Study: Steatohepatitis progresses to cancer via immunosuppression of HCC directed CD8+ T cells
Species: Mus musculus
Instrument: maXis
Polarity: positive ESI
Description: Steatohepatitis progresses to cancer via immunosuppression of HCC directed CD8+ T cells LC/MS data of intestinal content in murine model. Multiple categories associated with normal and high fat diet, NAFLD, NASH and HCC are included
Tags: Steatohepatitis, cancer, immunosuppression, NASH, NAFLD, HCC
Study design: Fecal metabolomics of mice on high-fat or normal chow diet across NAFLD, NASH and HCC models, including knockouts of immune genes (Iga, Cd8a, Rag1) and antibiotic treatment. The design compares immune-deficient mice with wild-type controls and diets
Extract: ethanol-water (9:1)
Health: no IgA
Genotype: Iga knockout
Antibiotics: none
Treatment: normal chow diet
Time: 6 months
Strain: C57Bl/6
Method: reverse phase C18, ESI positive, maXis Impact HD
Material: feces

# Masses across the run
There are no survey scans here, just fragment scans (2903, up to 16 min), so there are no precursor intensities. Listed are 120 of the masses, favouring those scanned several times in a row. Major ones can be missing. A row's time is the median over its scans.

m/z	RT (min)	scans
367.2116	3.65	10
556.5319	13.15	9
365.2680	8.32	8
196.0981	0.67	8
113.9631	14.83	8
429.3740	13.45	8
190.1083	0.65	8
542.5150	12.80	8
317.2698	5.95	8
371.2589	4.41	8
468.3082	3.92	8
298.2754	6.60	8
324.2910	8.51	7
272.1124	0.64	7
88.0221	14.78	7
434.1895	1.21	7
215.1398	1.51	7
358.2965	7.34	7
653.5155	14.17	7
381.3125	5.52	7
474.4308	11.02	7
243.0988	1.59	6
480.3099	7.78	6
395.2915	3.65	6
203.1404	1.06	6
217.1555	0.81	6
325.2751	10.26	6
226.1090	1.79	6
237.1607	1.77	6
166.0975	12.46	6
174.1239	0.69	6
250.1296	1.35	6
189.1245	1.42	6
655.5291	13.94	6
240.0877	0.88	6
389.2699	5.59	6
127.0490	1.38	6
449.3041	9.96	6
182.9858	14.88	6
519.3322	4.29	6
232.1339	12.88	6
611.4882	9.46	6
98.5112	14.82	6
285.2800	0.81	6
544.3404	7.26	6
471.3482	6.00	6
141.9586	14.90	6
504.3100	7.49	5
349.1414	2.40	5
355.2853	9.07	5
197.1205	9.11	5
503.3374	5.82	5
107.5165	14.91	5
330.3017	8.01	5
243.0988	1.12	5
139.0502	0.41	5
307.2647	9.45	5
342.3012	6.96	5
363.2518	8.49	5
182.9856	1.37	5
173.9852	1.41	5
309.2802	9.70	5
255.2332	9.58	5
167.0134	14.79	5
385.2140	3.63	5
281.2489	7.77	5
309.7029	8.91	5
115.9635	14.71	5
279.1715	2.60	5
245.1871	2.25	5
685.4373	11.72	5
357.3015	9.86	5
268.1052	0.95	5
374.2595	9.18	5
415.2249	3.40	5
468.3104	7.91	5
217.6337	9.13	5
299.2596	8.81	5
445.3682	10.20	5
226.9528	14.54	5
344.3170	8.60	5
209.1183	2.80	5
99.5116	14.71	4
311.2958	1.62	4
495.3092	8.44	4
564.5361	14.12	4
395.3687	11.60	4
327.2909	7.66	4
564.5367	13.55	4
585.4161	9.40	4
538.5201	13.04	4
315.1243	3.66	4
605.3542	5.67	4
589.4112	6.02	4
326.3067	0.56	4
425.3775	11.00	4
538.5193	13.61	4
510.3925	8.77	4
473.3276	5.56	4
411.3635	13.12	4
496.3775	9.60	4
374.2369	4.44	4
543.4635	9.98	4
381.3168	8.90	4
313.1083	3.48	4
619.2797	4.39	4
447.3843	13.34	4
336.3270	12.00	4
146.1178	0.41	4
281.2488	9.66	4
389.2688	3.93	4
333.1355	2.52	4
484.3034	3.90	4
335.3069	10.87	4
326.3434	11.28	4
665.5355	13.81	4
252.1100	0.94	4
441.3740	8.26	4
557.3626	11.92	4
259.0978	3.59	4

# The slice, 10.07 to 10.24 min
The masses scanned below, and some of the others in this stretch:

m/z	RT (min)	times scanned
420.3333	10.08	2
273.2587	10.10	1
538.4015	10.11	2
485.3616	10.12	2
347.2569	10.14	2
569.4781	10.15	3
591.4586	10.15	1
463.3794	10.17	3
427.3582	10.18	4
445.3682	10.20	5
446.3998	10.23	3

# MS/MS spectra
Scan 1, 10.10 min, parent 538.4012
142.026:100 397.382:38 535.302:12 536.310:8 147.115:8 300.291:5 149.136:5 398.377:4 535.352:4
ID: Ion C31H57NO4P+, likely [M+H]+ of C31H56NO4P; structure open. Confidence 0.71. Likely class: Steroids and steroid derivatives.
Peak assignments: 142.026 C2H9NO4P+ | 397.382 C29H49+ (C2H8NO4P lost) | 398.377 C28H48N+ (C3H9O4P lost)

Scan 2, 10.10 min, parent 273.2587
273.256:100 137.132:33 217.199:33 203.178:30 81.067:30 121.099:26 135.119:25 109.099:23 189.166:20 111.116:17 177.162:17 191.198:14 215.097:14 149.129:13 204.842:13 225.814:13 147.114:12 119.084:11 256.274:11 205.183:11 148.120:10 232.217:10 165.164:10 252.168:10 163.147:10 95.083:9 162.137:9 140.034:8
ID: The ion is C20H33+. Much of the strong signal is not assigned to this ion.

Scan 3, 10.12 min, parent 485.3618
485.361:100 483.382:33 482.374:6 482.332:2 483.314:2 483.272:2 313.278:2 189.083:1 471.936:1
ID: The ion is C29H50NaO4+. Another ion of the same compound would help confirm this.

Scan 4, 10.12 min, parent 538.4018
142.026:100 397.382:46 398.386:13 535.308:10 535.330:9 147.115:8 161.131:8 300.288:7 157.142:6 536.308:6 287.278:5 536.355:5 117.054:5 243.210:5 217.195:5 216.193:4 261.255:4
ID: [M+H]+ of C31H56NO4P; a weak lead is CCC(CCC(C)C1CCC2C3CC=C4CC(OP(=O)(O)OCCN)CCC4(C)C3CCC12C)C(C)C or something close to it. This scan alone may not settle the call. Confidence 0.54.
Peak assignments: 142.026 C2H9NO4P+ | 217.195 C16H25+ | 243.210 C18H27+ | 397.382 C29H49+ (C2H8NO4P lost)
Chance of each structure: CCC(CCC(C)C1CCC2C3CC=C4CC(OP(=O)(O)OCCN)CCC4(C)C3CCC12C)C(C)C as [M+H]+, p=0.19 | C=COP(=O)(OCC)OC1CCC2(C)C(=CCC3C2CCC2(C)C(C(C)CCCC(C)C)CCC32)C1 as [M+NH4]+, p=0.03 | not listed, p=0.78

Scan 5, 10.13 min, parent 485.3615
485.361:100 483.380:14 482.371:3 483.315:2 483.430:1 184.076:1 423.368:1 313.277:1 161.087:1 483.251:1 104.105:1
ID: The ion is C29H50NaO4+. Another ion of the same compound would help confirm this.

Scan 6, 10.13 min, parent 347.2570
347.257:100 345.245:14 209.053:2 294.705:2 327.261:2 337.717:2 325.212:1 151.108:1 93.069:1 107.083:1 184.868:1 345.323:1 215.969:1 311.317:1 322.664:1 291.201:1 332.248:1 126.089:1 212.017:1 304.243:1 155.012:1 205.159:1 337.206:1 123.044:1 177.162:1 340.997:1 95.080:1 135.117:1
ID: Best ion formula, uncertain: C20H36NaO3+. This scan alone may not settle the call.

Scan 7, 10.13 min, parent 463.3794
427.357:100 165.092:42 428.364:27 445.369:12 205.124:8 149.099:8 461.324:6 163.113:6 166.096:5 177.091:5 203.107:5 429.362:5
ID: The ion is C29H51O4+. This scan alone may not settle the call. Confidence 0.91.
Peak assignments: 177.091 C11H13O2+ | 203.107 C13H15O2+ | 427.357 C29H47O2+ (2 H2O lost) | 428.364 C29H48O2+• | 445.369 C29H49O3+ (H2O lost)

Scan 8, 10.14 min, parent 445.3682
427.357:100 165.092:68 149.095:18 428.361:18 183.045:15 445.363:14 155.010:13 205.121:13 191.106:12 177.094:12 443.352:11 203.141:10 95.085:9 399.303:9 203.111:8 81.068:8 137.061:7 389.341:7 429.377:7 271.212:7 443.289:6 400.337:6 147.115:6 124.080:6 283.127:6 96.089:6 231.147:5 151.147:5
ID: Ion C29H49O3+, likely [M+H]+ of C29H48O3; structure open. Confidence 0.78. Likely class: Prenol lipids.
Peak assignments: 95.085 C7H11+ | 149.095 C10H13O+ | 191.106 C12H15O2+ | 205.121 C13H17O2+ | 389.341 C26H45O2+ (C3H4O lost) | 427.357 C29H47O2+ (H2O lost) | 445.363 C29H49O3+ (precursor)

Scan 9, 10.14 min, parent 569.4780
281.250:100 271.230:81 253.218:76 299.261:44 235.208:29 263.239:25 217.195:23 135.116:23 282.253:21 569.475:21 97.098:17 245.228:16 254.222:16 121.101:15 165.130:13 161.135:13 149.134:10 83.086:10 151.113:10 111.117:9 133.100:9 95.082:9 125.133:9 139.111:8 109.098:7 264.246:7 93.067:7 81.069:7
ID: Low-mass fragments fit 135.116 C10H15+, 125.133 C9H17+, 121.101 C9H13+, 111.117 C8H15+, 83.086 C6H11+.

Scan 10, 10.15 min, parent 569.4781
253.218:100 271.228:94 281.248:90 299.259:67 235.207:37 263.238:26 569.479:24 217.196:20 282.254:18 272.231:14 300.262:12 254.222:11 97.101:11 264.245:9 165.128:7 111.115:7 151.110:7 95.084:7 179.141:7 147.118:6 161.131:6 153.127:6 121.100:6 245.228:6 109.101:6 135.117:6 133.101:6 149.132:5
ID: Low-mass fragments fit 153.127 C10H17O+, 149.132 C11H17+, 133.101 C10H13+, 109.101 C8H13+, 97.101 C7H13+.

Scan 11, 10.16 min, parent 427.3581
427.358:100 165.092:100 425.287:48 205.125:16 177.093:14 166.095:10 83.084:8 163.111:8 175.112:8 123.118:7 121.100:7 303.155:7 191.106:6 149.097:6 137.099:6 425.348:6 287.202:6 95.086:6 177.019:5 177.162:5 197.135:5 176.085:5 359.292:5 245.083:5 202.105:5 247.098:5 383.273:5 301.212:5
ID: Appears at about the same time as scan 8, and the two masses fit one molecule, C29H48O3, as [M+H]+ there and [M+H-H2O]+ here. So this ion is probably C29H47O2+.

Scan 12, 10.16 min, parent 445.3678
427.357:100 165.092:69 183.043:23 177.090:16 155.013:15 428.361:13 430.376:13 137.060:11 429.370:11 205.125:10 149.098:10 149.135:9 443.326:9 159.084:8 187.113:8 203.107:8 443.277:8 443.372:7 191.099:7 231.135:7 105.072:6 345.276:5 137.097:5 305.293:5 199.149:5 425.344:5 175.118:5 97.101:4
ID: Best ion formula, uncertain: C29H49O3+.

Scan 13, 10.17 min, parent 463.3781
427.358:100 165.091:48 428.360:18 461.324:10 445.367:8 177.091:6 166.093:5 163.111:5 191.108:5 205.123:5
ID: The ion is C29H51O4+. This scan alone may not settle the call. Confidence 0.90.
Peak assignments: 163.111 C11H15O+ | 165.091 C10H13O2+ | 177.091 C11H13O2+ | 427.358 C29H47O2+ (2 H2O lost) | 445.367 C29H49O3+ (H2O lost)

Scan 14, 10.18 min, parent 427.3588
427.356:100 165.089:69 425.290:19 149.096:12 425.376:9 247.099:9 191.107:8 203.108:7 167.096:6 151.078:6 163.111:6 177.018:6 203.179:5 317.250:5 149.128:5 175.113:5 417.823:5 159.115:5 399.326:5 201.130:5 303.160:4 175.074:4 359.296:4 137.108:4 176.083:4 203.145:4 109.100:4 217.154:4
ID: Elutes with scan 8, and together they fit one molecule, C29H48O3, as [M+H]+ there and [M+H-H2O]+ here. The ion is then C29H47O2+.

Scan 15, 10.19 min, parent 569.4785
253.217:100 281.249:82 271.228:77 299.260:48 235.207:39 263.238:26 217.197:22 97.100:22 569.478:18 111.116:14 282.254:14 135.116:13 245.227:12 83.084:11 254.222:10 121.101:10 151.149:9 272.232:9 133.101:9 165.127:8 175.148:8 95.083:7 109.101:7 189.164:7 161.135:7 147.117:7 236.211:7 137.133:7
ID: Low-mass fragments fit 147.117 C11H15+, 135.116 C10H15+, 133.101 C10H13+, 121.101 C9H13+, 111.116 C8H15+, 109.101 C8H13+.

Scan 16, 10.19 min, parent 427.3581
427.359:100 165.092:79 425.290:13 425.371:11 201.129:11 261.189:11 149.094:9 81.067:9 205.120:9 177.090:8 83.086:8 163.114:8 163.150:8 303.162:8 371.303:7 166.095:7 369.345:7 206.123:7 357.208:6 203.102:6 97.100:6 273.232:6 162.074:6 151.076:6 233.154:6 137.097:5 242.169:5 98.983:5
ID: Comes out with scan 8, and the two masses fit one molecule, C29H48O3, as [M+H]+ there and [M+H-H2O]+ here. Without that clue: Low-mass fragments fit 137.097 C9H13O+, 97.100 C7H13+, 83.086 C6H11+.

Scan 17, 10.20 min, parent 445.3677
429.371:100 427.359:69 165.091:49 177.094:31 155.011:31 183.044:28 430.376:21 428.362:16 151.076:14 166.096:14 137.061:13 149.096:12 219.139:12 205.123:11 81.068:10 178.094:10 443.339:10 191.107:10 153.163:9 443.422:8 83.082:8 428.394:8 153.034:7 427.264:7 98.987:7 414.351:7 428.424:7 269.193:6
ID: The ion is C29H49O3+. This scan alone may not settle the call.

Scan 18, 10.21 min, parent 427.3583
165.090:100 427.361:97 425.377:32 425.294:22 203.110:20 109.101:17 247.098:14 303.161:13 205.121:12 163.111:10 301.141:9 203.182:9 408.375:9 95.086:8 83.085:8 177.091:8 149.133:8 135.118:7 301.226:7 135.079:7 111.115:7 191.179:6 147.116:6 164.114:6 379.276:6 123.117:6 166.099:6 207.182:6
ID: Comes out with scan 8, and the two masses fit one molecule, C29H48O3, as [M+H]+ there and [M+H-H2O]+ here. From this scan alone: Low-mass fragments fit 163.111 C11H15O+, 149.133 C11H17+, 147.116 C11H15+, 123.117 C9H15+, 109.101 C8H13+, 95.086 C7H11+, 83.085 C6H11+.

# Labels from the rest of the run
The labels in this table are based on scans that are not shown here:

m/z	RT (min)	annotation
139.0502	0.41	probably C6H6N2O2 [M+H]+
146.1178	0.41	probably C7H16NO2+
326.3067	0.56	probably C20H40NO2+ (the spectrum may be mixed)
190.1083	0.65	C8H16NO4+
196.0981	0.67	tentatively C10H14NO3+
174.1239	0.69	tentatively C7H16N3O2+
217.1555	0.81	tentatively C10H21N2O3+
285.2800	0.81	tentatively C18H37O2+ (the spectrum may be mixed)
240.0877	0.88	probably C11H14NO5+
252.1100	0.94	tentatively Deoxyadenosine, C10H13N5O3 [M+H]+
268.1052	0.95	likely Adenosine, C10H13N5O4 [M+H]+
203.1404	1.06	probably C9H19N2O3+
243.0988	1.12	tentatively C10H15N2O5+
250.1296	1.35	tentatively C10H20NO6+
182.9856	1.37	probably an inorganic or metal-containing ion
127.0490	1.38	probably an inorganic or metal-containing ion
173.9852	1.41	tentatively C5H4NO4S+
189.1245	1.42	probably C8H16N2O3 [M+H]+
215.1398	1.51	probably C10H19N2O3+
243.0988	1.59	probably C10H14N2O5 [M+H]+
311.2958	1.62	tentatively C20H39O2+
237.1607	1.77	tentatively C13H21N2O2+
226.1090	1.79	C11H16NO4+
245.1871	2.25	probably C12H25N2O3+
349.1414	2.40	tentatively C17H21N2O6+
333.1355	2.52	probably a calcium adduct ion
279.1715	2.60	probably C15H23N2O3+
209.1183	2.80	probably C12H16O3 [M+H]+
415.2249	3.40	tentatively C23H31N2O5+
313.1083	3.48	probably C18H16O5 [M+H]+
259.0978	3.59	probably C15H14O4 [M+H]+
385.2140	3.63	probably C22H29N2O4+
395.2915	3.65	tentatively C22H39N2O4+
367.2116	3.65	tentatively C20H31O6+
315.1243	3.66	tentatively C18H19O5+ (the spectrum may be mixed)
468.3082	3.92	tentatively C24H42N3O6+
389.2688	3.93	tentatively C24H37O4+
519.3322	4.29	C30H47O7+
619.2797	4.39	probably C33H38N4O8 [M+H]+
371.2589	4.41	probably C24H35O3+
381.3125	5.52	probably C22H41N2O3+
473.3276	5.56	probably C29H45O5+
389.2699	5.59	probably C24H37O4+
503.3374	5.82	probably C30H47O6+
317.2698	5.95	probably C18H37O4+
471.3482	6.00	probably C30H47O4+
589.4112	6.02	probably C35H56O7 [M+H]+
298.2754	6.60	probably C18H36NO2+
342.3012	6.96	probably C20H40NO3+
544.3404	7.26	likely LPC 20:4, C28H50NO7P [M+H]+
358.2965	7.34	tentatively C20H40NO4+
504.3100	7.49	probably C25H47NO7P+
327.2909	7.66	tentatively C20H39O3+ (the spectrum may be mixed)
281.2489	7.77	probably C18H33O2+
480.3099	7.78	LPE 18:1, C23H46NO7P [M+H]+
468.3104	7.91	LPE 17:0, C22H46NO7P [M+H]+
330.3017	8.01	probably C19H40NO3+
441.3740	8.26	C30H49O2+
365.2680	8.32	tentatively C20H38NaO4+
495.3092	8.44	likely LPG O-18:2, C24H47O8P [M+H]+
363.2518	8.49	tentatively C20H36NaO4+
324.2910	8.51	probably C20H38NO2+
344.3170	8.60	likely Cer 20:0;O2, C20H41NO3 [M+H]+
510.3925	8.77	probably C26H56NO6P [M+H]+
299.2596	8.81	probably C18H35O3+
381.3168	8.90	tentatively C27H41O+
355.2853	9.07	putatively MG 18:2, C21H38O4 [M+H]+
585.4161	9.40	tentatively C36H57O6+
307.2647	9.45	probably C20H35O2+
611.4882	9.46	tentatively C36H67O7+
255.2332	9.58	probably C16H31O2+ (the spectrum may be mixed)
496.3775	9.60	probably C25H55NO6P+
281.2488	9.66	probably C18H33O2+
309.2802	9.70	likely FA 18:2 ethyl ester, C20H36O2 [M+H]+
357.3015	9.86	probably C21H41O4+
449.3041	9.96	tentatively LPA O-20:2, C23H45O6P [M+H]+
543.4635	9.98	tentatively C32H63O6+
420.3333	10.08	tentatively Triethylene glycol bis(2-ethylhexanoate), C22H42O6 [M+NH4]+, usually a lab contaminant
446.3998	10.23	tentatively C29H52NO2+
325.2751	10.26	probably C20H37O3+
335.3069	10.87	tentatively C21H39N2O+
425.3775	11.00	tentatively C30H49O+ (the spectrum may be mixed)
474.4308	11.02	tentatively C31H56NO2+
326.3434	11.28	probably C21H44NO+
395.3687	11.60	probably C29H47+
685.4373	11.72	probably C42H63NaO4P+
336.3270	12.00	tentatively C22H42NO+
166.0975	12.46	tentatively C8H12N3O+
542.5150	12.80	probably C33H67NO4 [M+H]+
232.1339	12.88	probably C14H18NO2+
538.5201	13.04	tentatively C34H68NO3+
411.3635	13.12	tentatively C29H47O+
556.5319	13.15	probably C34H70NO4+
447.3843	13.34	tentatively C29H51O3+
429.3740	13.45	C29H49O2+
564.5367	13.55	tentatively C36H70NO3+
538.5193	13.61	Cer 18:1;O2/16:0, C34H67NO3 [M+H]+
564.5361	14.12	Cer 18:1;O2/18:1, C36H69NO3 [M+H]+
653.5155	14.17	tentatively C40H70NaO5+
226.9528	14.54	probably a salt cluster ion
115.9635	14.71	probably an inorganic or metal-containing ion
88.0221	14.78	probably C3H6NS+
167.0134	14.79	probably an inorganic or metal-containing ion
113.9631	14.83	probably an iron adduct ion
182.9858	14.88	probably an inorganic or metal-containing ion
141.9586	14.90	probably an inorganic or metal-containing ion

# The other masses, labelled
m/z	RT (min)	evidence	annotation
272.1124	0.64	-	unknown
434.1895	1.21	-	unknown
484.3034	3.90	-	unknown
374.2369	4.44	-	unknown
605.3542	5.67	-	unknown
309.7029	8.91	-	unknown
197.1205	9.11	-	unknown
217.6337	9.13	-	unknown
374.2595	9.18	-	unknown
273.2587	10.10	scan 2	probably C20H33+ (the spectrum may be mixed)
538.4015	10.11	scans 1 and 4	tentatively CCC(CCC(C)C1CCC2C3CC=C4CC(OP(=O)(O)OCCN)CCC4(C)C3CCC12C)C(C)C or an isomer, C31H56NO4P [M+H]+
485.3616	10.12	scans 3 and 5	probably C29H50NaO4+
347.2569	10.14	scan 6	tentatively C20H36NaO3+
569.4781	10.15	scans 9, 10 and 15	unknown
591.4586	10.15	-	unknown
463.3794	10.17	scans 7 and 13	probably C29H51O4+
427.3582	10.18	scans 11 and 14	probably C29H46O2 [M+H]+
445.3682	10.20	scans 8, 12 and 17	probably C29H48O3 [M+H]+
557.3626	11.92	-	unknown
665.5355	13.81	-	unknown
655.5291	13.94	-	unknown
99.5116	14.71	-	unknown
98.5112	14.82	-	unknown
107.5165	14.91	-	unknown